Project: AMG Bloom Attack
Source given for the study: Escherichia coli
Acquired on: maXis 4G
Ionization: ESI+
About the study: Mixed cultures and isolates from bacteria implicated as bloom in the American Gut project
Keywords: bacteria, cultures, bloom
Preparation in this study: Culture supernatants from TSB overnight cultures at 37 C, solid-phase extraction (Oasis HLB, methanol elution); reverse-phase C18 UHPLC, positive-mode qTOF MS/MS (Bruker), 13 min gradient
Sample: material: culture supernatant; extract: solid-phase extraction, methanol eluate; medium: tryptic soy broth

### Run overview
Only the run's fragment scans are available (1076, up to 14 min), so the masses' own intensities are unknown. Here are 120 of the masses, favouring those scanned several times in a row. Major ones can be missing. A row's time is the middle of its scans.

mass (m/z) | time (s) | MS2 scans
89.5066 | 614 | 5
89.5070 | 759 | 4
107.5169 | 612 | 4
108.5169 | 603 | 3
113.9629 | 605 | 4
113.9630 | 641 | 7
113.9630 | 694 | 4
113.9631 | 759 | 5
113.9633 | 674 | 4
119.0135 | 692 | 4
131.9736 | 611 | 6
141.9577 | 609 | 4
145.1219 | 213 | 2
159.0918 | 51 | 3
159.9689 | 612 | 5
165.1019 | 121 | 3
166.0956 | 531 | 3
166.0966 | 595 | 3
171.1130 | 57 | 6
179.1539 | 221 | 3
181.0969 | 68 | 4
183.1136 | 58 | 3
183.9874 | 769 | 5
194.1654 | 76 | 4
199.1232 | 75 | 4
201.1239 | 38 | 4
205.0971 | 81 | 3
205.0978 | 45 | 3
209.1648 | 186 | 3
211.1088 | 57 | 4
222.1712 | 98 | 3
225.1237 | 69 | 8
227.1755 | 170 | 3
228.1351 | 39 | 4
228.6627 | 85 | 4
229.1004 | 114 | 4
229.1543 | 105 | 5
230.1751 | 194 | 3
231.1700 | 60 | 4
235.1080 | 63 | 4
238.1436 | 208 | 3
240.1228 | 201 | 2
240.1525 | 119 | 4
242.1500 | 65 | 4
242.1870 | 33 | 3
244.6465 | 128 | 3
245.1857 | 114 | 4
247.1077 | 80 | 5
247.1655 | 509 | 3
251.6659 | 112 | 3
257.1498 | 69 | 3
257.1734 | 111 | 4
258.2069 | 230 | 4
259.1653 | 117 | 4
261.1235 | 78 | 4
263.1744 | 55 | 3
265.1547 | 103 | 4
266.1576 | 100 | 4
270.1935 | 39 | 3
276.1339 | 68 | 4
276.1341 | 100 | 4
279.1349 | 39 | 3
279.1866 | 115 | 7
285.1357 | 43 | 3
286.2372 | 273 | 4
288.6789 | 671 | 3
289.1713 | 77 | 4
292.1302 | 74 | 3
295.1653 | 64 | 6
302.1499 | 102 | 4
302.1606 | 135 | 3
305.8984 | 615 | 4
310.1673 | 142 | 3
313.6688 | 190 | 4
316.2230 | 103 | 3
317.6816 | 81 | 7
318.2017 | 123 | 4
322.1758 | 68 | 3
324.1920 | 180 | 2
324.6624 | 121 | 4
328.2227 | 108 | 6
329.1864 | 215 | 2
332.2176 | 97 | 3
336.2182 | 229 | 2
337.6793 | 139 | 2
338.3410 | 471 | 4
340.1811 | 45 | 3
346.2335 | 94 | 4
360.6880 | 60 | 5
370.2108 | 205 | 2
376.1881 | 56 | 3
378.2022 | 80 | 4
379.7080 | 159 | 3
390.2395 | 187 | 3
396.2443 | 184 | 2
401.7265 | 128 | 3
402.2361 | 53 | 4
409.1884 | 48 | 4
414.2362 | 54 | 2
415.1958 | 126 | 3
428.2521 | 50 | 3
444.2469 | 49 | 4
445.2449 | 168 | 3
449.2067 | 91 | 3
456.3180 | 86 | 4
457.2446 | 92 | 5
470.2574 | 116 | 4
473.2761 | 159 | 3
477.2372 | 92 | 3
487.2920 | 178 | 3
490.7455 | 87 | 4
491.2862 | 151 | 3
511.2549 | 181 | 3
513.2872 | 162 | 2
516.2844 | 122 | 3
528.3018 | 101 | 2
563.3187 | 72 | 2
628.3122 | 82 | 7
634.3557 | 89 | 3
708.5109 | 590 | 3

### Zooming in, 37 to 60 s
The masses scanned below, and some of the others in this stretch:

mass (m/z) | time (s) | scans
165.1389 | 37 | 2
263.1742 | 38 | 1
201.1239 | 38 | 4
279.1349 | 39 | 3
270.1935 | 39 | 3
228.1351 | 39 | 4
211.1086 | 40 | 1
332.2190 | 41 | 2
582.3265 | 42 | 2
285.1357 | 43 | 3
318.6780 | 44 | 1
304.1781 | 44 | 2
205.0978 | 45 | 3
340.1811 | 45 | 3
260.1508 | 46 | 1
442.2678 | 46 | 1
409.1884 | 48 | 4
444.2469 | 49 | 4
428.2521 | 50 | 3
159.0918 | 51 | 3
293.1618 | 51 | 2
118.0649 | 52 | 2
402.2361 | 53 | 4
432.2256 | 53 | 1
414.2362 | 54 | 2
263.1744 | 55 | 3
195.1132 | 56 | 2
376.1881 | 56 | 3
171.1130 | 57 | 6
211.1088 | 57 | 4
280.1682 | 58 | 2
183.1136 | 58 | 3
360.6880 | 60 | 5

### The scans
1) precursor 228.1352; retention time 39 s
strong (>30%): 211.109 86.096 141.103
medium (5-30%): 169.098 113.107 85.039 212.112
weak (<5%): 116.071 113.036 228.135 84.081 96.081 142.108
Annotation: C10H18N3O3+; most likely C10H17N3O3 as [M+H]+. No structure assigned. (p = 0.88). Likely class: Carboxylic acids and derivatives.
Chance of each structure for C10H17N3O3 [M+H]+:
  Cordycedipeptide A, CCC(C)C1NC(=O)C(CC(N)=O)NC1=O, p=0.39
  CC(C)CC1NC(=O)C(CC(N)=O)NC1=O, p=0.20
  not listed, p=0.41
Peak assignments:
  85.039: C3H5N2O+
  86.096: C5H12N+
  113.107: C6H13N2+
  141.103: C7H13N2O+ (loss of C3H5NO2)
  169.098: C8H13N2O2+ (loss of C2H5NO)
  211.109: C10H15N2O3+ (loss of NH3)
  228.135: precursor

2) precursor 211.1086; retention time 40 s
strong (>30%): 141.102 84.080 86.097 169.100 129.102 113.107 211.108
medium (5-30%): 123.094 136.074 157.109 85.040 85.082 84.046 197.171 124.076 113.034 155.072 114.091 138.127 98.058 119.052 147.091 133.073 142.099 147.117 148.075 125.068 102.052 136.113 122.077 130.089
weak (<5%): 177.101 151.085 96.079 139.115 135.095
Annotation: Appears at about the same time as scan 1, and together they fit one molecule, C10H17N3O3, as [M+H]+ there and [M+H-NH3]+ here. That would make the ion C10H15N2O3+.
Peak assignments:
  84.046: C4H6NO+
  84.080: C5H10N+
  85.040: C3H5N2O+
  86.097: C5H12N+
  96.079: C6H10N+
  98.058: C5H8NO+
  113.034: C4H5N2O2+ (loss of C6H10O)
  113.107: C6H13N2+ (loss of C4H2O3)
  114.091: C6H12NO+ (loss of C4H3NO2)
  124.076: C7H10NO+ (loss of C3H5NO2)
  129.102: C6H13N2O+ (loss of C4H2O2)
  136.074: C8H10NO+ (loss of C2H5NO2)
  136.113: C9H14N+ (loss of CHNO3)
  141.102: C7H13N2O+ (loss of C3H2O2)
  147.091: C9H11N2+ (loss of CH2O2 + H2O)
  148.075: C9H10NO+ (loss of CH5NO2)
  151.085: C8H11N2O+ (loss of C2H4O2)
  211.108: precursor

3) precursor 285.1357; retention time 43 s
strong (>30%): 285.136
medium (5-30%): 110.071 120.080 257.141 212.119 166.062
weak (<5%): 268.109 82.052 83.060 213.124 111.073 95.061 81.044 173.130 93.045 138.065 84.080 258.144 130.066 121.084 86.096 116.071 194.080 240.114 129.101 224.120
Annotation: [M+H]+ of C15H16N4O2; probably CYCLO(-HIS-PHE), O=C1NC(Cc2cnc[nH]2)C(=O)NC1Cc1ccccc1 or a near isomer. (p = 0.71). Likely class: Carboxylic acids and derivatives.
Peak assignments:
  81.044: C4H5N2+
  83.060: C4H7N2+
  95.061: C5H7N2+
  110.071: C5H8N3+
  120.080: C8H10N+
  166.062: C7H8N3O2+
  212.119: C13H14N3+ (loss of C2H3NO2)
  257.141: C14H17N4O+ (loss of CO)
  268.109: C15H14N3O2+ (loss of NH3)
  285.136: precursor

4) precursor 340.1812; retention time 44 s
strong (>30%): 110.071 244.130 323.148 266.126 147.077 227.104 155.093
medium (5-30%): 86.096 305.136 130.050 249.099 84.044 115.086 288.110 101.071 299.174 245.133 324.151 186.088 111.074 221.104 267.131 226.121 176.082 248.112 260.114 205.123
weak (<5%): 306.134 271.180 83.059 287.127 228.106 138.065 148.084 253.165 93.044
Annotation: Ion formula probably C14H27N3NaO5+. Another ion of the same compound would help confirm this. (p = 0.67).
Peak assignments:
  84.044: C4H6NO+
  86.096: C5H12N+
  101.071: C4H9N2O+
  110.071: C5H8N3+
  115.086: C5H11N2O+
  130.050: C5H8NO3+
  176.082: C9H10N3O+
  205.123: C13H17O2+

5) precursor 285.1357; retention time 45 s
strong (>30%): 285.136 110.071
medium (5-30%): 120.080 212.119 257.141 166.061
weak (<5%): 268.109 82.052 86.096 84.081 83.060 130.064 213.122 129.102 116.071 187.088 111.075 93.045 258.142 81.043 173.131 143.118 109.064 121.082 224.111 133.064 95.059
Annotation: [M+H]+ of C15H16N4O2; a weak lead is CYCLO(-HIS-PHE), O=C1NC(Cc2cnc[nH]2)C(=O)NC1Cc1ccccc1 or something close to it. (p = 0.69). Likely class: Carboxylic acids and derivatives.
Peak assignments:
  83.060: C4H7N2+
  84.081: C5H10N+
  86.096: C5H12N+
  110.071: C5H8N3+
  116.071: C5H10NO2+
  120.080: C8H10N+
  130.064: C9H8N+
  166.061: C7H8N3O2+
  212.119: C13H14N3+ (loss of C2H3NO2)
  257.141: C14H17N4O+ (loss of CO)
  268.109: C15H14N3O2+ (loss of NH3)
  285.136: precursor

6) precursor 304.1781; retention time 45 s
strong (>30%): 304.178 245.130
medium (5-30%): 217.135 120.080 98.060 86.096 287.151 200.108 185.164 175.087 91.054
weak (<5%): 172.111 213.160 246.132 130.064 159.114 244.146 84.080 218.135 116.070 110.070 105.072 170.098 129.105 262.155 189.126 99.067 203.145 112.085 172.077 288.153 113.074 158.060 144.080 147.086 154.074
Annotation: [M+H]+ of C15H21N5O2; probably N=C(N)NCCCC1NC(=O)C(Cc2ccccc2)NC1=O or a near isomer. (p = 0.76).
Peak assignments:
  84.080: C5H10N+
  86.096: C5H12N+
  91.054: C7H7+
  98.060: C5H8NO+
  116.070: C5H10NO2+
  120.080: C8H10N+
  130.064: C9H8N+
  159.114: C7H15N2O2+
  172.111: C12H14N+
  175.087: C10H11N2O+
  200.108: C13H14NO+
  217.135: C13H17N2O+ (loss of C2H5N3O)
  244.146: C14H18N3O+ (loss of CH4N2O)
  245.130: C14H17N2O2+ (loss of CH5N3)
  287.151: C15H19N4O2+ (loss of NH3)
  304.178: precursor

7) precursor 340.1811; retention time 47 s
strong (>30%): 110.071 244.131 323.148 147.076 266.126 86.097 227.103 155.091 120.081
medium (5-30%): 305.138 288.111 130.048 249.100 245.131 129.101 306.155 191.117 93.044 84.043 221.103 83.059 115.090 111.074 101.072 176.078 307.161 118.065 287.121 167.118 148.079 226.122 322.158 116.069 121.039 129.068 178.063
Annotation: Ion formula probably C14H27N3NaO5+. Another ion of the same compound would help confirm this. (p = 0.73).
Peak assignments:
  86.097: C5H12N+
  101.072: C4H9N2O+
  110.071: C5H8N3+
  116.069: C5H10NO2+
  118.065: C8H8N+
  120.081: C8H10N+
  129.101: C6H13N2O+
  167.118: C9H15N2O+
  176.078: C7H11N3NaO+
  191.117: C11H15N2O+

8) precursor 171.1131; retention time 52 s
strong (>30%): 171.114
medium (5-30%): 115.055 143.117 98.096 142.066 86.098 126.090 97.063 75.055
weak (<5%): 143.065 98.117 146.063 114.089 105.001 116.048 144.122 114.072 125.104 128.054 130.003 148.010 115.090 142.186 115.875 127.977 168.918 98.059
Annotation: C8H15N2O2+; most likely C8H14N2O2 as [M+H]+. No structure assigned.

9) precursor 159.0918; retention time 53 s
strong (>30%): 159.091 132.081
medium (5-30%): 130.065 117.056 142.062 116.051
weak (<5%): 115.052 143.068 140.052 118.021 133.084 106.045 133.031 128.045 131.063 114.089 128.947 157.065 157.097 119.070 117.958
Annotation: Ion formula C10H11N2+; adduct and structure open. This scan alone may not settle the call. (p = 0.98).
Chance of each structure:
  1,2,3,4-tetrahydropyrrolo[2,3-b]indole, c1ccc2c3c([nH]c2c1)NCC3 as [M+H]+, p=0.17
  2-amino-1-(1H-indol-3-yl)ethanol, NCC(O)c1c[nH]c2ccccc12 as [M+H-H2O]+, p=0.03
  not listed, p=0.80
Peak assignments:
  130.065: C9H8N+ (loss of CH3N)
  132.081: C9H10N+ (loss of HCN)
  159.091: precursor

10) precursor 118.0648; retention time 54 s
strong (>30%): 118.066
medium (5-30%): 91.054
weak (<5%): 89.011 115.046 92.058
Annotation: Ion formula C8H8N+; adduct and structure open. This scan alone may not settle the call. (p = 0.98).
Peak assignments:
  91.054: C7H7+ (loss of HCN)
  118.066: precursor

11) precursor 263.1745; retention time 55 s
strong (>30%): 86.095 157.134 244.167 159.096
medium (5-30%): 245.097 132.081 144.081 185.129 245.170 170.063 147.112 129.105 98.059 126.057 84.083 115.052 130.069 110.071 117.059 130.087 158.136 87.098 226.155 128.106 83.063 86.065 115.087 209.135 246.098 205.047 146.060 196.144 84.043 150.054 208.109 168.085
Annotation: Ion formula probably C15H23N2O2+. This scan alone may not settle the call. (p = 0.71).
Peak assignments:
  84.043: C4H6NO+
  86.095: C5H12N+
  98.059: C5H8NO+
  115.087: C5H11N2O+
  128.106: C7H14NO+
  130.087: C6H12NO2+
  132.081: C9H10N+
  144.081: C10H10N+
  146.060: C9H8NO+
  147.112: C6H15N2O2+
  150.054: C8H8NO2+
  157.134: C8H17N2O+
  185.129: C9H17N2O2+ (loss of C6H6)

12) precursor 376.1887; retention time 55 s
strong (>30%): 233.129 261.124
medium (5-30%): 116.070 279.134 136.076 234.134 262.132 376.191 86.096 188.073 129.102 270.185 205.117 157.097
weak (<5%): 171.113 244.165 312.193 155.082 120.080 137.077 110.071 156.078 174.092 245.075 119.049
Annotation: [M+H]+ of C19H25N3O5; probably Pro-Tyr-Pro, O=C(NC(Cc1ccc(O)cc1)C(=O)N1CCCC1C(=O)O)C1CCCN1 or a near isomer. (p = 0.72).
Peak assignments:
  86.096: C5H12N+
  116.070: C5H10NO2+
  129.102: C6H13N2O+
  136.076: C8H10NO+
  157.097: C7H13N2O2+
  171.113: C8H15N2O2+
  205.117: C8H17N2O4+
  233.129: C13H17N2O2+
  261.124: C14H17N2O3+
  262.132: C17H16N3+
  270.185: C18H24NO+
  279.134: C14H19N2O4+ (loss of C5H7NO)

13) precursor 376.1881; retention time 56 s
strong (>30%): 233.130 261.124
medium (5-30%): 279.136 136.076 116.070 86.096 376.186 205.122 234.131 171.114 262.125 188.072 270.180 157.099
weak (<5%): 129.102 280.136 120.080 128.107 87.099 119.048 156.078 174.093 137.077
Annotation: [M+H]+ of C19H25N3O5; probably Pro-Tyr-Pro, O=C(NC(Cc1ccc(O)cc1)C(=O)N1CCCC1C(=O)O)C1CCCN1 or a near isomer. (p = 0.72).
Peak assignments:
  86.096: C5H12N+
  116.070: C5H10NO2+
  129.102: C6H13N2O+
  136.076: C8H10NO+
  171.114: C8H15N2O2+
  188.072: C11H10NO2+
  205.122: C13H17O2+
  261.124: C14H17N2O3+
  376.186: precursor

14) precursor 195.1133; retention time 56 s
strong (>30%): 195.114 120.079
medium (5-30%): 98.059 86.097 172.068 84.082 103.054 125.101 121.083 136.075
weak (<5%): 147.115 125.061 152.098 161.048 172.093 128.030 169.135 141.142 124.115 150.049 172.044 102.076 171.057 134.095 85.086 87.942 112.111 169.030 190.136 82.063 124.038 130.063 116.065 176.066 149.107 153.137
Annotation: Ion formula probably C10H15N2O2+. (p = 0.73).
Peak assignments:
  84.082: C5H10N+
  86.097: C5H12N+
  98.059: C5H8NO+ (loss of C5H7NO)
  103.054: C8H7+ (loss of C2H8N2O2)
  112.111: C7H14N+ (loss of C3HNO2)
  120.079: C8H10N+ (loss of C2H5NO2)
  124.038: C6H6NO2+ (loss of C4H9N)
  125.061: C7H9O2+ (loss of C3H6N2)
  134.095: C9H12N+ (loss of CH3NO2)
  136.075: C8H10NO+ (loss of C2H5NO)
  149.107: C9H13N2+ (loss of CH2O2)
  195.114: precursor

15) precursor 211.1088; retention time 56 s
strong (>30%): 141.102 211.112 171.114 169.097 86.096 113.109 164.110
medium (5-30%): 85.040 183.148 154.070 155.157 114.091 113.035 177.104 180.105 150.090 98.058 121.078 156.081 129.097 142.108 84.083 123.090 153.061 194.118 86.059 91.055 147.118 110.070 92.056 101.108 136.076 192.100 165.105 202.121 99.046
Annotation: Ion formula probably C10H15N2O3+. (p = 0.66).
Peak assignments:
  85.040: C3H5N2O+
  86.059: C4H8NO+
  86.096: C5H12N+
  91.055: C7H7+
  98.058: C5H8NO+
  113.035: C4H5N2O2+ (loss of C6H10O)
  113.109: C6H13N2+ (loss of C4H2O3)
  114.091: C6H12NO+ (loss of C4H3NO2)
  123.090: C7H11N2+ (loss of C3H4O3)
  136.076: C8H10NO+ (loss of C2H5NO2)
  141.102: C7H13N2O+ (loss of C3H2O2)
  150.090: C9H12NO+ (loss of CH3NO2)
  169.097: C8H13N2O2+ (loss of C2H2O)

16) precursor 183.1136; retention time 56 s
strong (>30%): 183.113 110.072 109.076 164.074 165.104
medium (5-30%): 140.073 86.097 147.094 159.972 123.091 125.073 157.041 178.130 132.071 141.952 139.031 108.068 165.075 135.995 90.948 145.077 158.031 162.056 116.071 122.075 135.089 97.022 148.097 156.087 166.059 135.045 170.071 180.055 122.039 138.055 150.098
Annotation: Ion formula C9H15N2O2+; adduct and structure open. This scan alone may not settle the call.

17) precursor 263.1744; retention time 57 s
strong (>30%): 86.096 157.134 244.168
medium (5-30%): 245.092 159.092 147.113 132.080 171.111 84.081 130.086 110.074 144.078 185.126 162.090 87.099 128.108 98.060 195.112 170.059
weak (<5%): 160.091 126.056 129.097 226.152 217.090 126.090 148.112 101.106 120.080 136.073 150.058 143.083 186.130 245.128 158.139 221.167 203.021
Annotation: Ion formula probably C15H23N2O2+. This scan alone may not settle the call. (p = 0.71).
Peak assignments:
  84.081: C5H10N+
  86.096: C5H12N+
  98.060: C5H8NO+
  101.106: C5H13N2+
  120.080: C8H10N+
  126.056: C6H8NO2+
  126.090: C7H12NO+
  128.108: C7H14NO+
  130.086: C6H12NO2+
  132.080: C9H10N+
  147.113: C6H15N2O2+
  148.112: C10H14N+
  157.134: C8H17N2O+
  159.092: C10H11N2+
  162.090: C10H12NO+
  171.111: C8H15N2O2+ (loss of C7H8)
  195.112: C10H15N2O2+ (loss of C5H8)

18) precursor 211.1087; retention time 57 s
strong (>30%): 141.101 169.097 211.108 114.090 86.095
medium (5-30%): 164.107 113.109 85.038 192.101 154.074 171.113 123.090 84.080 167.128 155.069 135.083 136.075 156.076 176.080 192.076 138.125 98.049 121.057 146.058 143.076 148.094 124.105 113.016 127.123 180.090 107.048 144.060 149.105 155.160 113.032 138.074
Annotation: Ion formula probably C10H15N2O3+. (p = 0.66).
Peak assignments:
  84.080: C5H10N+
  85.038: C3H5N2O+
  86.095: C5H12N+
  107.048: C7H7O+
  114.090: C6H12NO+ (loss of C4H3NO2)
  123.090: C7H11N2+ (loss of C3H4O3)
  127.123: C7H15N2+ (loss of C3O3)
  136.075: C8H10NO+ (loss of C2H5NO2)
  141.101: C7H13N2O+ (loss of C3H2O2)
  149.105: C9H13N2+ (loss of CH2O3)
  155.069: C8H11O3+ (loss of C2H4N2)
  169.097: C8H13N2O2+ (loss of C2H2O)
  211.108: precursor

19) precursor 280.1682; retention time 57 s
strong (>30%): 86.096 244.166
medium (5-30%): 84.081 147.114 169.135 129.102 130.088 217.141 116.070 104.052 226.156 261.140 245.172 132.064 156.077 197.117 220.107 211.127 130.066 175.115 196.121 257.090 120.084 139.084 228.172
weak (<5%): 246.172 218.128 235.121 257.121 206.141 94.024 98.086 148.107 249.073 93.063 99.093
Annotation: Fragments with one fitting formula: 169.135 C9H17N2O+, 132.064 C5H10NO3+, 116.070 C5H10NO2+, 86.096 C5H12N+, 84.081 C5H10N+. Ranked ion formulas (unconfirmed): C11H26N3O3S+ 0.10. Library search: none.

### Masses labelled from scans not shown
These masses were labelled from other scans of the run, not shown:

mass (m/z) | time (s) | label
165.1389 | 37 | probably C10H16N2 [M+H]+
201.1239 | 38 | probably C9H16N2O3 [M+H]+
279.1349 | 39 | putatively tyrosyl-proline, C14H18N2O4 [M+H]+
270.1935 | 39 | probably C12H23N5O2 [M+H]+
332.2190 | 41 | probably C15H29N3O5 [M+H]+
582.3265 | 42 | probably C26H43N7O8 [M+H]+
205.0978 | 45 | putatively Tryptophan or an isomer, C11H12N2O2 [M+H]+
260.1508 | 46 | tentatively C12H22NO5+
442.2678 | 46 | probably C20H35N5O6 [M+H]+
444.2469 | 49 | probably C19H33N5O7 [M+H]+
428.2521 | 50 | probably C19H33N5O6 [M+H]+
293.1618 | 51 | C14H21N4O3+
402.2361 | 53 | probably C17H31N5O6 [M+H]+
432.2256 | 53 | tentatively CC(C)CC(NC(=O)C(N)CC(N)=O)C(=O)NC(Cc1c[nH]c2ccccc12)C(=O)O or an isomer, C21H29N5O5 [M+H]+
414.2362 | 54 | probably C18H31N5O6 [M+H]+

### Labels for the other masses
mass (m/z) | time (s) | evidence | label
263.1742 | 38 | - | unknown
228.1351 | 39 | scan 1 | probably C10H17N3O3 [M+H]+
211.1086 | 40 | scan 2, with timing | probably [M+H-NH3]+ of the molecule that gives 228.1351 (C10H17N3O3)
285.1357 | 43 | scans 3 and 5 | likely CYCLO(-HIS-PHE) or an isomer, C15H16N4O2 [M+H]+
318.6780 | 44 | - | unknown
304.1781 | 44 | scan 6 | likely N=C(N)NCCCC1NC(=O)C(Cc2ccccc2)NC1=O or an isomer, C15H21N5O2 [M+H]+
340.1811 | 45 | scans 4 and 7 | tentatively C14H27N3NaO5+
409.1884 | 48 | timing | probably [2M+H]+ of the molecule that gives 205.0978 (putatively Tryptophan or an isomer)
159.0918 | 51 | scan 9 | probably C10H11N2+
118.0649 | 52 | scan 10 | probably C8H8N+
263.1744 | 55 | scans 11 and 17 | tentatively C15H23N2O2+
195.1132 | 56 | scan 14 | tentatively C10H15N2O2+
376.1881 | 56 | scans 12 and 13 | likely Pro-Tyr-Pro or an isomer, C19H25N3O5 [M+H]+
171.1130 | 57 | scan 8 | probably C8H14N2O2 [M+H]+
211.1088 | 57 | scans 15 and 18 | tentatively C10H15N2O3+
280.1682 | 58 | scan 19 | unknown
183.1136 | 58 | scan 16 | probably C9H15N2O2+
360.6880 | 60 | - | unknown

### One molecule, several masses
- At 39 s, 2 masses probably come from one molecule, C10H17N3O3: 228.1351 [M+H]+ and 211.1086 [M+H-NH3]+.
- At 45 s, 2 masses probably come from one molecule, putatively Tryptophan or an isomer (C11H12N2O2): 205.0978 [M+H]+ and 409.1884 [2M+H]+.